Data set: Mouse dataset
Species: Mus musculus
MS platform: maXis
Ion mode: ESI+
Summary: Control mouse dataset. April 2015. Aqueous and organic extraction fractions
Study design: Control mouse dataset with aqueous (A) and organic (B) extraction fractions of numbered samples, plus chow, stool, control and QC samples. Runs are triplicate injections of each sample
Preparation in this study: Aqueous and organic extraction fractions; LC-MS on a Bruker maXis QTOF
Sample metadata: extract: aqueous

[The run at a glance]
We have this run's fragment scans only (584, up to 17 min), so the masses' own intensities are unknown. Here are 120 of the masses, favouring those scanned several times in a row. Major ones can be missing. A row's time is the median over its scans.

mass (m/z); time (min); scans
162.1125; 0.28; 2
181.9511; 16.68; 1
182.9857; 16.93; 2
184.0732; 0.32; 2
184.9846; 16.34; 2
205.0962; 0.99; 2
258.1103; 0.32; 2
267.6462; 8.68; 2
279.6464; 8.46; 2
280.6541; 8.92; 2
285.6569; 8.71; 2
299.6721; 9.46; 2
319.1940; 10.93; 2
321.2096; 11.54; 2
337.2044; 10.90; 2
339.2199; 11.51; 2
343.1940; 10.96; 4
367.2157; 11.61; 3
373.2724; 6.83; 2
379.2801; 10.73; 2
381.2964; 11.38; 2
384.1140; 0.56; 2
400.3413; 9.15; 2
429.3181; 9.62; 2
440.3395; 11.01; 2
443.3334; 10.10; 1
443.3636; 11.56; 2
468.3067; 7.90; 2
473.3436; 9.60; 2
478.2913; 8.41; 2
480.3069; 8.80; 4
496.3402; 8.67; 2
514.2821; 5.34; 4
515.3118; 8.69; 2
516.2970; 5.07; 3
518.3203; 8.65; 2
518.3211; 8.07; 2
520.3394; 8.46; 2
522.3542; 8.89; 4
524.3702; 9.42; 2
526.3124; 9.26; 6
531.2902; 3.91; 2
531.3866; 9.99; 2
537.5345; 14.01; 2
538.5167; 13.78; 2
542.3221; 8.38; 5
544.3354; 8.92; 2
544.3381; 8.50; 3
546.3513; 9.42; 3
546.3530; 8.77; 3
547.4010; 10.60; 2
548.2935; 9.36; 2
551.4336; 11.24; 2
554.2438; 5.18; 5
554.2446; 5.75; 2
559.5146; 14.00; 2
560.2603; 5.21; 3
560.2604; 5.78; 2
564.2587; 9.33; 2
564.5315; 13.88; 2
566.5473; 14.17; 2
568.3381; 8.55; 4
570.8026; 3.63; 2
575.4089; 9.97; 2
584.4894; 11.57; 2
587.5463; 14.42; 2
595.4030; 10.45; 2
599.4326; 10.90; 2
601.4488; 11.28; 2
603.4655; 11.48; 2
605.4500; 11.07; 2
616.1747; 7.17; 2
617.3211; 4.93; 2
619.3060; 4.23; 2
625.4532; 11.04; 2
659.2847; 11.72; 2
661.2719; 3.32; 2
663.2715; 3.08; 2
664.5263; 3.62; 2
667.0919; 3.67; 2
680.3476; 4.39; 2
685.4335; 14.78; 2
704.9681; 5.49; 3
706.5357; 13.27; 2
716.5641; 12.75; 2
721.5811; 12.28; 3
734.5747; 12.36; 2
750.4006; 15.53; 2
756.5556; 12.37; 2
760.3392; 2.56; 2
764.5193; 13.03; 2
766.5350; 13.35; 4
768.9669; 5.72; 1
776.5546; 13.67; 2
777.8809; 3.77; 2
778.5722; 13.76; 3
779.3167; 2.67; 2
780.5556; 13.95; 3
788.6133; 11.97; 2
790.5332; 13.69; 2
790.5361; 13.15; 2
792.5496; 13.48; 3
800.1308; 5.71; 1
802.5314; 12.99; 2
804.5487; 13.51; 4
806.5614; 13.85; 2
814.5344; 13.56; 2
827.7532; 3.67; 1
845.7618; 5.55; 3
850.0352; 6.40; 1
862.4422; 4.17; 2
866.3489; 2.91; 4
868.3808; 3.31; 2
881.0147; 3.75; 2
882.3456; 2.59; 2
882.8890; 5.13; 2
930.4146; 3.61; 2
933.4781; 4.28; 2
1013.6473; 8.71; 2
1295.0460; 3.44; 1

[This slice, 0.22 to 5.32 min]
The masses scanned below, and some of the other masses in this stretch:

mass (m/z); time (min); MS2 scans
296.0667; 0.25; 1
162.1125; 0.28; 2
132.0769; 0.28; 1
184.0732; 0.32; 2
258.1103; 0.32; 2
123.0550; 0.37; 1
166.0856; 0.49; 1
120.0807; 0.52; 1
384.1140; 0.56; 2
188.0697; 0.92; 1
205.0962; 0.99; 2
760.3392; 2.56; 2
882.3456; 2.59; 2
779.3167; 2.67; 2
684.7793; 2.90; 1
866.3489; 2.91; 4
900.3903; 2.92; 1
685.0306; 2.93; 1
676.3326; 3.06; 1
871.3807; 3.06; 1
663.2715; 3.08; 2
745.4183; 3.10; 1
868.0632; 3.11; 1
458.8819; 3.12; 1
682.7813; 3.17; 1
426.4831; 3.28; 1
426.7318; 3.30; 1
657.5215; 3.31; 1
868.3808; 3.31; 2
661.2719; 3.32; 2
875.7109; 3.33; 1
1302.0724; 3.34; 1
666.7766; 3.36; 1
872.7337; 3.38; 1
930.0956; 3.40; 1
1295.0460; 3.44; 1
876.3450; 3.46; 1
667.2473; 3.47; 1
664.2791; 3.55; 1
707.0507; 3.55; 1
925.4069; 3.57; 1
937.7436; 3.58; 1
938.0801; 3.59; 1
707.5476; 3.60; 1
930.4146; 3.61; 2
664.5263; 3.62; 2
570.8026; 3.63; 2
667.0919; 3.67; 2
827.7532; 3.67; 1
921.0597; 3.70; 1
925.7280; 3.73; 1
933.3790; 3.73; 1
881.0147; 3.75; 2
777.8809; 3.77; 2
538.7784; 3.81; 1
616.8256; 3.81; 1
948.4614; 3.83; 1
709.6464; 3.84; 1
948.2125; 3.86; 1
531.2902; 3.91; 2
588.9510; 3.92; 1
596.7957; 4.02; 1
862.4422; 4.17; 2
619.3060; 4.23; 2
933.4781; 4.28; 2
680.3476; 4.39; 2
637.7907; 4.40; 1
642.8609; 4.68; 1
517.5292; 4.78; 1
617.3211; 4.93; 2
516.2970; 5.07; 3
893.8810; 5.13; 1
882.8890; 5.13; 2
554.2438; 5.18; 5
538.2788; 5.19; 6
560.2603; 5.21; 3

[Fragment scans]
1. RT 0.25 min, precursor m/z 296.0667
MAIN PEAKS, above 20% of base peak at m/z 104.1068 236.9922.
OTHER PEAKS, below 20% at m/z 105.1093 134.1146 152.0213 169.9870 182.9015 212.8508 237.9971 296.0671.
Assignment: [M+K]+ of C8H20NO6P, probably Glycero-3-phosphocholine, C[N+](C)(C)CCOP(=O)([O-])OCC(O)CO. This scan alone may not settle the call. (p = 0.77).
Fragment ions:
m/z 104.1068 C5H14NO+ choline
m/z 236.9922 C5H11KO6P+ from *CCOP(=O)([O-])OCC(O)CO
m/z 296.0671 C8H20KNO6P+ precursor
Chance of each structure for C8H20NO6P [M+K]+:
Glycero-3-phosphocholine, C[N+](C)(C)CCOP(=O)([O-])OCC(O)CO (0.77)
none of these (0.23)

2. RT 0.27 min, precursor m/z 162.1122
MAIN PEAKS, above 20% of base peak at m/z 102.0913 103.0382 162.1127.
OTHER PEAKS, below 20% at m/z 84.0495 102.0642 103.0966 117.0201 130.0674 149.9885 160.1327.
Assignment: Ion formula C7H16NO3+; adduct and structure open. (p = 0.95). Likely class: Organonitrogen compounds. This scan alone may not settle the call.
Fragment ions:
m/z 102.0913 C5H12NO+ loss of C2H4O2
m/z 103.0382 C4H7O3+ loss of C3H9N
m/z 162.1127 C7H16NO3+ precursor

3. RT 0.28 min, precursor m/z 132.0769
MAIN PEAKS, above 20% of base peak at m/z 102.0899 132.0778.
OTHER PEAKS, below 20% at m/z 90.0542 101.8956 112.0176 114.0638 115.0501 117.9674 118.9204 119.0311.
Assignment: Best ion formula, uncertain: C4H10N3O2+. The call may need more than this one scan. Much of the strong signal is not assigned to this ion.

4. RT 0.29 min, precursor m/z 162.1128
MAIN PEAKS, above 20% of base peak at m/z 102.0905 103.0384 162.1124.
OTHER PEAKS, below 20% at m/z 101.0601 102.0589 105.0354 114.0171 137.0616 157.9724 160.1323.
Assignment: Ion formula C7H16NO3+; adduct and structure open. (p = 0.96).
Fragment ions:
m/z 101.0601 C5H9O2+ loss of C2H7NO
m/z 102.0905 C5H12NO+ loss of C2H4O2
m/z 103.0384 C4H7O3+ loss of C3H9N
m/z 162.1124 C7H16NO3+ precursor

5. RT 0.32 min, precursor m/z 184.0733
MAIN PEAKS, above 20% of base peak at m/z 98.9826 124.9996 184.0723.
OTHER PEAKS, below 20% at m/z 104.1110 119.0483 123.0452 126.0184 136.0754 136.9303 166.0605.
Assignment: Ion formula C5H15NO4P+; adduct and structure open. This scan alone may not settle the call. (p = 0.97).
Fragment ions:
m/z 98.9826 H4O4P+ loss of C5H11N
m/z 124.9996 C2H6O4P+ loss of C3H9N
m/z 184.0723 C5H15NO4P+ precursor

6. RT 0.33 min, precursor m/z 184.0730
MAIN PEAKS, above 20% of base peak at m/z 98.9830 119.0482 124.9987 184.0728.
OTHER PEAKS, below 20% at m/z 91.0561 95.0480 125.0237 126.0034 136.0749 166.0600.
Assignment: Ion formula C5H15NO4P+; adduct and structure open. (p = 0.99).
Fragment ions:
m/z 98.9830 H4O4P+ loss of C5H11N
m/z 124.9987 C2H6O4P+ loss of C3H9N
m/z 184.0728 C5H15NO4P+ precursor

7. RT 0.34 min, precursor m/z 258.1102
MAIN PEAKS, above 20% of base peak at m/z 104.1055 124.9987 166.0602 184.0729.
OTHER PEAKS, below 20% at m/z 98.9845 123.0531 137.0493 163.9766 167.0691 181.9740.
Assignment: Comes out with scan 1, and together they fit one molecule, C8H20NO6P, as [M+K]+ there and [M+H]+ here. That would make the ion C8H21NO6P+.
Fragment ions:
m/z 98.9845 H4O4P+
m/z 104.1055 C5H14NO+
m/z 124.9987 C2H6O4P+
m/z 184.0729 C5H15NO4P+ loss of C3H6O2

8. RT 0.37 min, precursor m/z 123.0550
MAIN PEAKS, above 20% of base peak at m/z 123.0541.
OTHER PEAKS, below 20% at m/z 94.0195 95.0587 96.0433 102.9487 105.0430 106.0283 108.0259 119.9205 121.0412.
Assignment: Ion C6H7N2O+, likely [M+H]+ of C6H6N2O; structure open.

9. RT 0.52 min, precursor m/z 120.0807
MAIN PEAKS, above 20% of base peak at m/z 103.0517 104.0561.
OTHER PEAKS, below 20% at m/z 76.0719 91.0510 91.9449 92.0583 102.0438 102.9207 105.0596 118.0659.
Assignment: Ion formula C8H10N+; adduct and structure open. This scan alone may not settle the call.

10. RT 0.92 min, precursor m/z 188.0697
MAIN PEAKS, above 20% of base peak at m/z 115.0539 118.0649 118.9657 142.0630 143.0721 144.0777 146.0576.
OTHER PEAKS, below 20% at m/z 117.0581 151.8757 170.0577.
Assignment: Ion formula C11H10NO2+; adduct and structure open.

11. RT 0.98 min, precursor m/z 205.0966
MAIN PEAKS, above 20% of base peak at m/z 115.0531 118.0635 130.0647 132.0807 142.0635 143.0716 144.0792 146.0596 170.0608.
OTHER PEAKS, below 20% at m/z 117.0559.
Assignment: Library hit: Tryptophan; C11H12N2O2; [M+H]+; NC(Cc1c[nH]c2ccccc12)C(=O)O. Class: Indoles and derivatives.
Fragment ions:
m/z 115.0531 C9H7+ loss of C2H6N2O2
m/z 117.0559 C8H7N+•
m/z 118.0635 C8H8N+ from *c1c[nH]c2ccccc12
m/z 130.0647 C9H8N+ indolylmethyl (quinolinium)
m/z 132.0807 C9H10N+ from *Cc1c[nH]c2ccccc12
m/z 142.0635 C10H8N+ loss of CH5NO2
m/z 143.0716 C10H9N+•
m/z 144.0792 C10H10N+ loss of CH3NO2
m/z 146.0596 C9H8NO+ loss of C2H5NO

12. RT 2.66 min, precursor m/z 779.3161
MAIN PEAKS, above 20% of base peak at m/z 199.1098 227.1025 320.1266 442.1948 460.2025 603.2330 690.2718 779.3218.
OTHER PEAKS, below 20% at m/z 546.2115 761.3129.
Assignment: Best ion formula, uncertain: C33H47N8O14+. (p = 0.69).
Fragment ions:
m/z 199.1098 C14H15O+
m/z 442.1948 C23H28N3O6+
m/z 690.2718 C30H40N7O12+ loss of C3H7NO2
m/z 779.3218 C33H47N8O14+ precursor
Chance of each structure for C33H46N8O14 [M+H]+:
CC(NC(=O)C(CO)NC(=O)CNC(=O)C(CCC(=O)O)NC(=O)C1CCCN1C(=O)C(CC(=O)O)NC(=O)CNC(=O)C(N)Cc1ccccc1)C(=O)O (in silico) (0.15)
none of these (0.85)

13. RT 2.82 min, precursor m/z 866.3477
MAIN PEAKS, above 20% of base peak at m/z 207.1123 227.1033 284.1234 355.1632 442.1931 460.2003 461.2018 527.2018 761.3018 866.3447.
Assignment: Best ion formula, uncertain: C36H52N9O16+. (p = 0.65).
Fragment ions:
m/z 207.1123 C11H15N2O2+
m/z 227.1033 C11H11N6+
m/z 761.3018 C33H45N8O13+
m/z 866.3447 C36H52N9O16+ precursor

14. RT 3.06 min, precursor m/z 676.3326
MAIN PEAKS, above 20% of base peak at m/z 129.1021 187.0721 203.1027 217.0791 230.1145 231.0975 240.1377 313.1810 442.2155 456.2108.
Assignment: By mass alone: 129.1021 C6H13N2O+.

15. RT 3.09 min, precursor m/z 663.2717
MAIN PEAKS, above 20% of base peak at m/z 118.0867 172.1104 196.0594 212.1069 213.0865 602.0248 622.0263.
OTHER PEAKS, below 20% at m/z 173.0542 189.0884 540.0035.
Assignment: By mass alone: 173.0542 C6H9N2O4+, 118.0867 C5H12NO2+.

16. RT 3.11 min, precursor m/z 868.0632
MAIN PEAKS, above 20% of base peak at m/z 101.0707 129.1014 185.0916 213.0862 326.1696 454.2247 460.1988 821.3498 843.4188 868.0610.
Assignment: By mass alone: 101.0707 C4H9N2O+.

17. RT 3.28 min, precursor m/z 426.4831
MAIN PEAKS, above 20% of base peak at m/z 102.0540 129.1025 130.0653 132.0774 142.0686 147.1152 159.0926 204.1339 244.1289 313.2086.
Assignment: By mass alone: 130.0653 C9H8N+, 129.1025 C6H13N2O+, 102.0540 C4H8NO2+. Commonly read as 130.0653 (indole methylene), though other structures fit.

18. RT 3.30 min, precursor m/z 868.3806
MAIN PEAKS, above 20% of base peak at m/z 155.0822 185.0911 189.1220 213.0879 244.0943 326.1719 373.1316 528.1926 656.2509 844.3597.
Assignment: No confident match or formula.

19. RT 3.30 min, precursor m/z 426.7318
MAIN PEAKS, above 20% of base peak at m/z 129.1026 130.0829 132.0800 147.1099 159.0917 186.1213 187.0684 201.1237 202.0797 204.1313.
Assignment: By mass alone: 132.0800 C9H10N+, 129.1026 C6H13N2O+.

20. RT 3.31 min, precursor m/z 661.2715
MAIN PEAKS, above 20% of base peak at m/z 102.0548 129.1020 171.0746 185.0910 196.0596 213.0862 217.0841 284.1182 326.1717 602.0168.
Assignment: By mass alone: 102.0548 C4H8NO2+.

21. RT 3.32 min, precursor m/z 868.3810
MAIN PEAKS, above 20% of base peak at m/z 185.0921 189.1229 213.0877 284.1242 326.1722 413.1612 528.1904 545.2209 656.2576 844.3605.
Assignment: No annotation.

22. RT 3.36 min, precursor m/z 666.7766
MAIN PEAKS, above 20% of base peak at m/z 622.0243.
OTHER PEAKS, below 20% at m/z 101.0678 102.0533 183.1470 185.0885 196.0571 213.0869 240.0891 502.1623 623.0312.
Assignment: By mass alone: 102.0533 C4H8NO2+.

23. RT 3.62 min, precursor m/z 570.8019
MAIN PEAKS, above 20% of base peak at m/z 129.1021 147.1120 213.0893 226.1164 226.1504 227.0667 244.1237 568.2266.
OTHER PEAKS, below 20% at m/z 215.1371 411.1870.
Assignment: By mass alone: 129.1021 C6H13N2O+.

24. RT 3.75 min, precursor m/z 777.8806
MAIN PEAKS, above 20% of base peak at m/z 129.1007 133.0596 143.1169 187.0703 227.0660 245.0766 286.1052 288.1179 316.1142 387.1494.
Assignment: Unassigned.

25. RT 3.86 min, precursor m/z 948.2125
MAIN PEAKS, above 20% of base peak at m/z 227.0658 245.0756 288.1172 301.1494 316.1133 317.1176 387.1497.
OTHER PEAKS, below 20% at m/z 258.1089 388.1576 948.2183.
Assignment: Unknown.

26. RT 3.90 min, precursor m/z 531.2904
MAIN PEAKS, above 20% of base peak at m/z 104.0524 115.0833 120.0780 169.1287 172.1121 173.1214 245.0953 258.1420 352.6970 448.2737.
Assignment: By mass alone: 172.1121 C12H14N+.

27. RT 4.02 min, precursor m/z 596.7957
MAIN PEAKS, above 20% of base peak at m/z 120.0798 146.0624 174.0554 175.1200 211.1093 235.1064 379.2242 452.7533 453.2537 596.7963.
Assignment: By mass alone: 120.0798 C8H10N+. Commonly read as 120.0798 (phenylalanine immonium), though other structures fit.

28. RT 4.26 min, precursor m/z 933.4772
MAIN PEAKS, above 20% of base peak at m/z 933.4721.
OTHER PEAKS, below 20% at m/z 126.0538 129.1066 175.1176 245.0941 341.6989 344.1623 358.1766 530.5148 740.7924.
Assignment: Best ion formula, uncertain: C46H65N10O11+. Another ion of the same compound would help confirm this.

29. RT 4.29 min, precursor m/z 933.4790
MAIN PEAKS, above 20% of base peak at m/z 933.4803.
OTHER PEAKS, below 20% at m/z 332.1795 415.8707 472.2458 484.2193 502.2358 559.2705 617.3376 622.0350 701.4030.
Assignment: Best ion formula, uncertain: C46H65N10O11+. Another ion of the same compound would help confirm this. (p = 0.65)

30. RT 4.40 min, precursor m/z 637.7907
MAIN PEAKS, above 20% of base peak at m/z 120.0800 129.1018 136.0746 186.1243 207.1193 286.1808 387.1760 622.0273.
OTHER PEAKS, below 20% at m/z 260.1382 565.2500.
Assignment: By mass alone: 120.0800 C8H10N+. Commonly read as 120.0800 (phenylalanine immonium), though other structures fit.

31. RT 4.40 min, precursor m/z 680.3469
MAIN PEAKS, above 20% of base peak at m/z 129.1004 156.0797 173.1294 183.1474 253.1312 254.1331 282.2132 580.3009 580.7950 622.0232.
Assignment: By mass alone: 156.0797 C11H10N+.

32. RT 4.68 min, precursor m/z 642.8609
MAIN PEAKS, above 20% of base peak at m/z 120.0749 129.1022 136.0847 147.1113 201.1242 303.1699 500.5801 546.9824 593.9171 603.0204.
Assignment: By mass alone: 147.1113 C6H15N2O2+, 129.1022 C6H13N2O+.

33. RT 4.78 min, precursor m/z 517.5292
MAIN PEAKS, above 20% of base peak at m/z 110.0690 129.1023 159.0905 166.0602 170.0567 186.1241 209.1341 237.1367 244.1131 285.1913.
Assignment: By mass alone: 159.0905 C10H11N2+, 129.1023 C6H13N2O+. Commonly read as 159.0905 (tryptophan immonium), though other structures fit.

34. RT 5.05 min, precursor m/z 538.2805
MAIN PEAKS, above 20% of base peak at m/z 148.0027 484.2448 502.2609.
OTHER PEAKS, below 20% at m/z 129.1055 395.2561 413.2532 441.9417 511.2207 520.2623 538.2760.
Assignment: [M+Na]+ of C26H45NO7S; a weak lead is Taurocholic acid, CC(CCC(=O)NCCS(=O)(=O)O)C1CCC2C3C(O)CC4CC(O)CCC4(C)C3CC(O)C12C or something close to it. (p = 0.59) Likely class: Steroids and steroid derivatives.

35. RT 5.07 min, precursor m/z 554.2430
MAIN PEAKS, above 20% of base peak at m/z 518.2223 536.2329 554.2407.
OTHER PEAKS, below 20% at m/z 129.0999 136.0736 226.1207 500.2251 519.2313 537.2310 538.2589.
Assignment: Neutral losses: H2O to 536.2329, 2 H2O to 518.2223.

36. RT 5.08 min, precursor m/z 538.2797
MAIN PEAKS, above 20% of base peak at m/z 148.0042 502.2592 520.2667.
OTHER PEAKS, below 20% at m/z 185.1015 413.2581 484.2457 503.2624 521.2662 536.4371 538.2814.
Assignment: Best ion formula, uncertain: C26H45NNaO7S+. (p = 0.61). Likely class: Steroids and steroid derivatives.
Fragment ions:
m/z 413.2581 C22H39NO4S+•
m/z 520.2667 C26H43NNaO6S+ loss of H2O
m/z 538.2814 C26H45NNaO7S+ precursor
Chance of each structure for C26H45NO7S [M+Na]+:
taurohyocholic acid, CC(CCC(=O)NCCS(=O)(=O)O)C1CCC2C3C(O)C(O)C4CC(O)CCC4(C)C3CCC12C (0.09)
CC(CCC(=O)NCCS(=O)(=O)O)C1CCC2C3CC(O)C4CC(O)CCC4(C)C3CC(O)C12C (0.04)
CC(CCC(=O)NCCS(=O)(=O)O)C1CCC2C3(O)CCC4CC(O)CCC4(C)C3CC(O)C12C (0.03)
none of these (0.84)

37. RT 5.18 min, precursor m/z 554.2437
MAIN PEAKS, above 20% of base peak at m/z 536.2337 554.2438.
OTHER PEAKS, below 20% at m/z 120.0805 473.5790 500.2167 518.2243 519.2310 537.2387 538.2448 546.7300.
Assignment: Neutral losses: H2O to 536.2337. By mass alone: 120.0805 C8H10N+.

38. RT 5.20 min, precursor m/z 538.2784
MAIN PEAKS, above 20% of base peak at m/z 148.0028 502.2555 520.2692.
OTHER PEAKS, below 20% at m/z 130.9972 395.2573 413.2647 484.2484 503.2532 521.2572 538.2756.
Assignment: Ion C26H45NNaO7S+, likely [M+Na]+ of C26H45NO7S; structure open. (p = 0.98). Likely class: Steroids and steroid derivatives.
Fragment ions:
m/z 130.9972 C4H3O5+
m/z 520.2692 C26H43NNaO6S+ loss of H2O
m/z 538.2756 C26H45NNaO7S+ precursor
Chance of each structure for C26H45NO7S [M+Na]+:
taurohyocholic acid, CC(CCC(=O)NCCS(=O)(=O)O)C1CCC2C3C(O)C(O)C4CC(O)CCC4(C)C3CCC12C (0.08)
CC(CCC(=O)NCCS(=O)(=O)O)C1CCC2C3CC(O)C4CC(O)CCC4(C)C3CC(O)C12C (0.06)
Taurocholic acid, CC(CCC(=O)NCCS(=O)(=O)O)C1CCC2C3C(O)CC4CC(O)CCC4(C)C3CC(O)C12C (0.04)
CC(CCC(=O)NCCS(=O)(=O)O)C1CCC2C3C(O)CC4CC(O)CCC4(C)C3(O)CCC12C (0.04)
none of these (0.78)

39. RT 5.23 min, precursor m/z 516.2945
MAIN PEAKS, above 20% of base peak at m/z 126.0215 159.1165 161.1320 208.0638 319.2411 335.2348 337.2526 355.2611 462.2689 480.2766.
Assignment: Ion C26H46NO7S+, likely [M+H]+ of C26H45NO7S; structure open. (p = 0.86). Likely class: Steroids and steroid derivatives.
Fragment ions:
m/z 126.0215 C2H8NO3S+
m/z 159.1165 C12H15+
m/z 161.1320 C12H17+
m/z 208.0638 C7H14NO4S+
m/z 335.2348 C24H31O+
m/z 355.2611 C24H35O2+
m/z 480.2766 C26H42NO5S+ loss of 2 H2O

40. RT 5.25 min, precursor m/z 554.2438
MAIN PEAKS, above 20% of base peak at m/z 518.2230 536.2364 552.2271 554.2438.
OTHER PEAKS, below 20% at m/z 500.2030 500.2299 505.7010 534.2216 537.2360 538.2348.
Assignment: Neutral losses: 2 H2O to 518.2230. Ranked ion formulas (unconfirmed): C27H35F3N3O6+ 0.11.

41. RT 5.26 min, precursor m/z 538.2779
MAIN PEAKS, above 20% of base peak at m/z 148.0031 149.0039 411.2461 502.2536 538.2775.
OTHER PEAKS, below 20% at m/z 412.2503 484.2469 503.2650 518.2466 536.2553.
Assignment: Ion C26H45NNaO7S+, likely [M+Na]+ of C26H45NO7S; structure open. (p = 0.93). Likely class: Steroids and steroid derivatives.
Fragment ions:
m/z 412.2503 C22H38NO4S+
m/z 538.2775 C26H45NNaO7S+ precursor
Chance of each structure for C26H45NO7S [M+Na]+:
taurohyocholic acid, CC(CCC(=O)NCCS(=O)(=O)O)C1CCC2C3C(O)C(O)C4CC(O)CCC4(C)C3CCC12C (0.16)
Taurocholic acid, CC(CCC(=O)NCCS(=O)(=O)O)C1CCC2C3C(O)CC4CC(O)CCC4(C)C3CC(O)C12C (0.12)
CC(CCC(=O)NCCS(=O)(=O)O)C1CCC2C3CC(O)C4CC(O)CCC4(C)C3CC(O)C12C (0.04)
CC(CCC(=O)NCCS(=O)(=O)O)C1CCC2C3C(O)CC4CC(O)CCC4(C)C3C(O)CC12C (0.03)
none of these (0.65)

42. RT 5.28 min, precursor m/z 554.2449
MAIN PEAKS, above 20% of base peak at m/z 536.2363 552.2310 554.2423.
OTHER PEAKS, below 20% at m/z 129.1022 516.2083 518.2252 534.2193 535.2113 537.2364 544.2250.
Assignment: Neutral losses: 2 H2O to 518.2252. By mass alone: 129.1022 C6H13N2O+. Ranked ion formulas (unconfirmed): C27H37N3NaO8+ 0.21.

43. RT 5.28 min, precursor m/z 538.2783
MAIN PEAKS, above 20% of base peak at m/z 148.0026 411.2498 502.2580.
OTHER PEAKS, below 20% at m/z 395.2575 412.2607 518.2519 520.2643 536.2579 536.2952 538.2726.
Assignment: Ion C26H45NNaO7S+, likely [M+Na]+ of C26H45NO7S; structure open. (p = 0.90). Likely class: Steroids and steroid derivatives.
Fragment ions:
m/z 412.2607 C24H39NNaOS+
m/z 520.2643 C26H43NNaO6S+ loss of H2O
m/z 538.2726 C26H45NNaO7S+ precursor
Chance of each structure for C26H45NO7S [M+Na]+:
taurohyocholic acid, CC(CCC(=O)NCCS(=O)(=O)O)C1CCC2C3C(O)C(O)C4CC(O)CCC4(C)C3CCC12C (0.16)
Taurocholic acid, CC(CCC(=O)NCCS(=O)(=O)O)C1CCC2C3C(O)CC4CC(O)CCC4(C)C3CC(O)C12C (0.12)
CC(CCC(=O)NCCS(=O)(=O)O)C1CCC2C3CC(O)C4CC(O)CCC4(C)C3CC(O)C12C (0.04)
CC(CCC(=O)NCCS(=O)(=O)O)C1CCC2C3C(O)CC4CC(O)CCC4(C)C3C(O)CC12C (0.03)
none of these (0.65)

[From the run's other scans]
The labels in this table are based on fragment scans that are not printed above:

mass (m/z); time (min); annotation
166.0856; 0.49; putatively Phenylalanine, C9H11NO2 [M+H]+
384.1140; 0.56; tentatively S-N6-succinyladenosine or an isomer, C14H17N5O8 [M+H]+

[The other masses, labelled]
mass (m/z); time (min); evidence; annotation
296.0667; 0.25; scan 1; likely Glycero-3-phosphocholine, C8H20NO6P [M+K]+
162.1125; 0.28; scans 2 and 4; probably C7H16NO3+
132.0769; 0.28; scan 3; tentatively C4H10N3O2+ (the spectrum may be mixed)
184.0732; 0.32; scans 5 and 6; probably C5H15NO4P+
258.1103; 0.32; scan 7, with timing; probably [M+H]+ of the molecule that gives 296.0667 (likely Glycero-3-phosphocholine)
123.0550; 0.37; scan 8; probably C6H6N2O [M+H]+
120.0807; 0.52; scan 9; probably C8H10N+
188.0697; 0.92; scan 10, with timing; probably [M+H-NH3]+ of the molecule that gives 205.0962 (putatively Tryptophan)
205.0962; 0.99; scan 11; putatively Tryptophan, C11H12N2O2 [M+H]+
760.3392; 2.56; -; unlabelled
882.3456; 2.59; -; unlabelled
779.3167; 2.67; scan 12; tentatively C33H47N8O14+
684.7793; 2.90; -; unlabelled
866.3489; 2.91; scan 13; tentatively C36H52N9O16+
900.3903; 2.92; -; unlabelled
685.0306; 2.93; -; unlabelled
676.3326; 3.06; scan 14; unlabelled
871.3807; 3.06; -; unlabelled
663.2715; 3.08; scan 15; unlabelled
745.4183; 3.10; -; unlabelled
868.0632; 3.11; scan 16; unlabelled
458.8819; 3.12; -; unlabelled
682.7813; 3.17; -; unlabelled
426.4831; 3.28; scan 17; unlabelled
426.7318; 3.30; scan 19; unlabelled
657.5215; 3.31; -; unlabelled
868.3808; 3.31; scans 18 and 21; unlabelled
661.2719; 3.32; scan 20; unlabelled
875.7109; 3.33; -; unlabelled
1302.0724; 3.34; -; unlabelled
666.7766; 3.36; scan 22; unlabelled
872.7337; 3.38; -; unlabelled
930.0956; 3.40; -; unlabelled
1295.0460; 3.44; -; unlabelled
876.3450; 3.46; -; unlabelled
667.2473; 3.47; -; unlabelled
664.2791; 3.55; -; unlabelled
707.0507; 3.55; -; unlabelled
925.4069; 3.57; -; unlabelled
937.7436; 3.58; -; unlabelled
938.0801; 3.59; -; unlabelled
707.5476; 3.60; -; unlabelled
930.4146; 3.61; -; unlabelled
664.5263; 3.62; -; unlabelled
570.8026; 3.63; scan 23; unlabelled
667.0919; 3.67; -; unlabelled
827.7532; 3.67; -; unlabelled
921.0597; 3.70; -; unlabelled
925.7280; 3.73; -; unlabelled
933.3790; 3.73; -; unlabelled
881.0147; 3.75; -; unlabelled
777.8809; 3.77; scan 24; unlabelled
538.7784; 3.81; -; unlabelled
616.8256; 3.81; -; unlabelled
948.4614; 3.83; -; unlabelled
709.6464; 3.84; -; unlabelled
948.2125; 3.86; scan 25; unlabelled
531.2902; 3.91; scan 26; unlabelled
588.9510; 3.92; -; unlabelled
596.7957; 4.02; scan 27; unlabelled
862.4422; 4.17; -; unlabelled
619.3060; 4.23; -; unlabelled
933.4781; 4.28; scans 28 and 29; tentatively C46H65N10O11+
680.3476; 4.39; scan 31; unlabelled
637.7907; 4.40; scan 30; unlabelled
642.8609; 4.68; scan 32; unlabelled
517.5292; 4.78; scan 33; unlabelled
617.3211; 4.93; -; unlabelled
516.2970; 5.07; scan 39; probably C26H45NO7S [M+H]+
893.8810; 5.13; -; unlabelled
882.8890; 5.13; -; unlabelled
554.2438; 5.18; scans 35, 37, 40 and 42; unlabelled
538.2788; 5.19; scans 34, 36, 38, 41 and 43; tentatively Taurocholic acid or an isomer, C26H45NO7S [M+Na]+
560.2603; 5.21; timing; probably [M+2Na-H]+ of the molecule that gives 538.2788 (tentatively Taurocholic acid or an isomer)

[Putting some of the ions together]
- At 0.25 min, 2 masses probably come from one molecule, likely Glycero-3-phosphocholine (C8H20NO6P): 296.0667 [M+K]+ and 258.1103 [M+H]+.
- At 0.99 min, 2 masses probably come from one molecule, putatively Tryptophan (C11H12N2O2): 205.0962 [M+H]+ and 188.0697 [M+H-NH3]+.
- At 5.19 min, 2 masses probably come from one molecule, tentatively Taurocholic acid or an isomer (C26H45NO7S): 538.2788 [M+Na]+ and 560.2603 [M+2Na-H]+.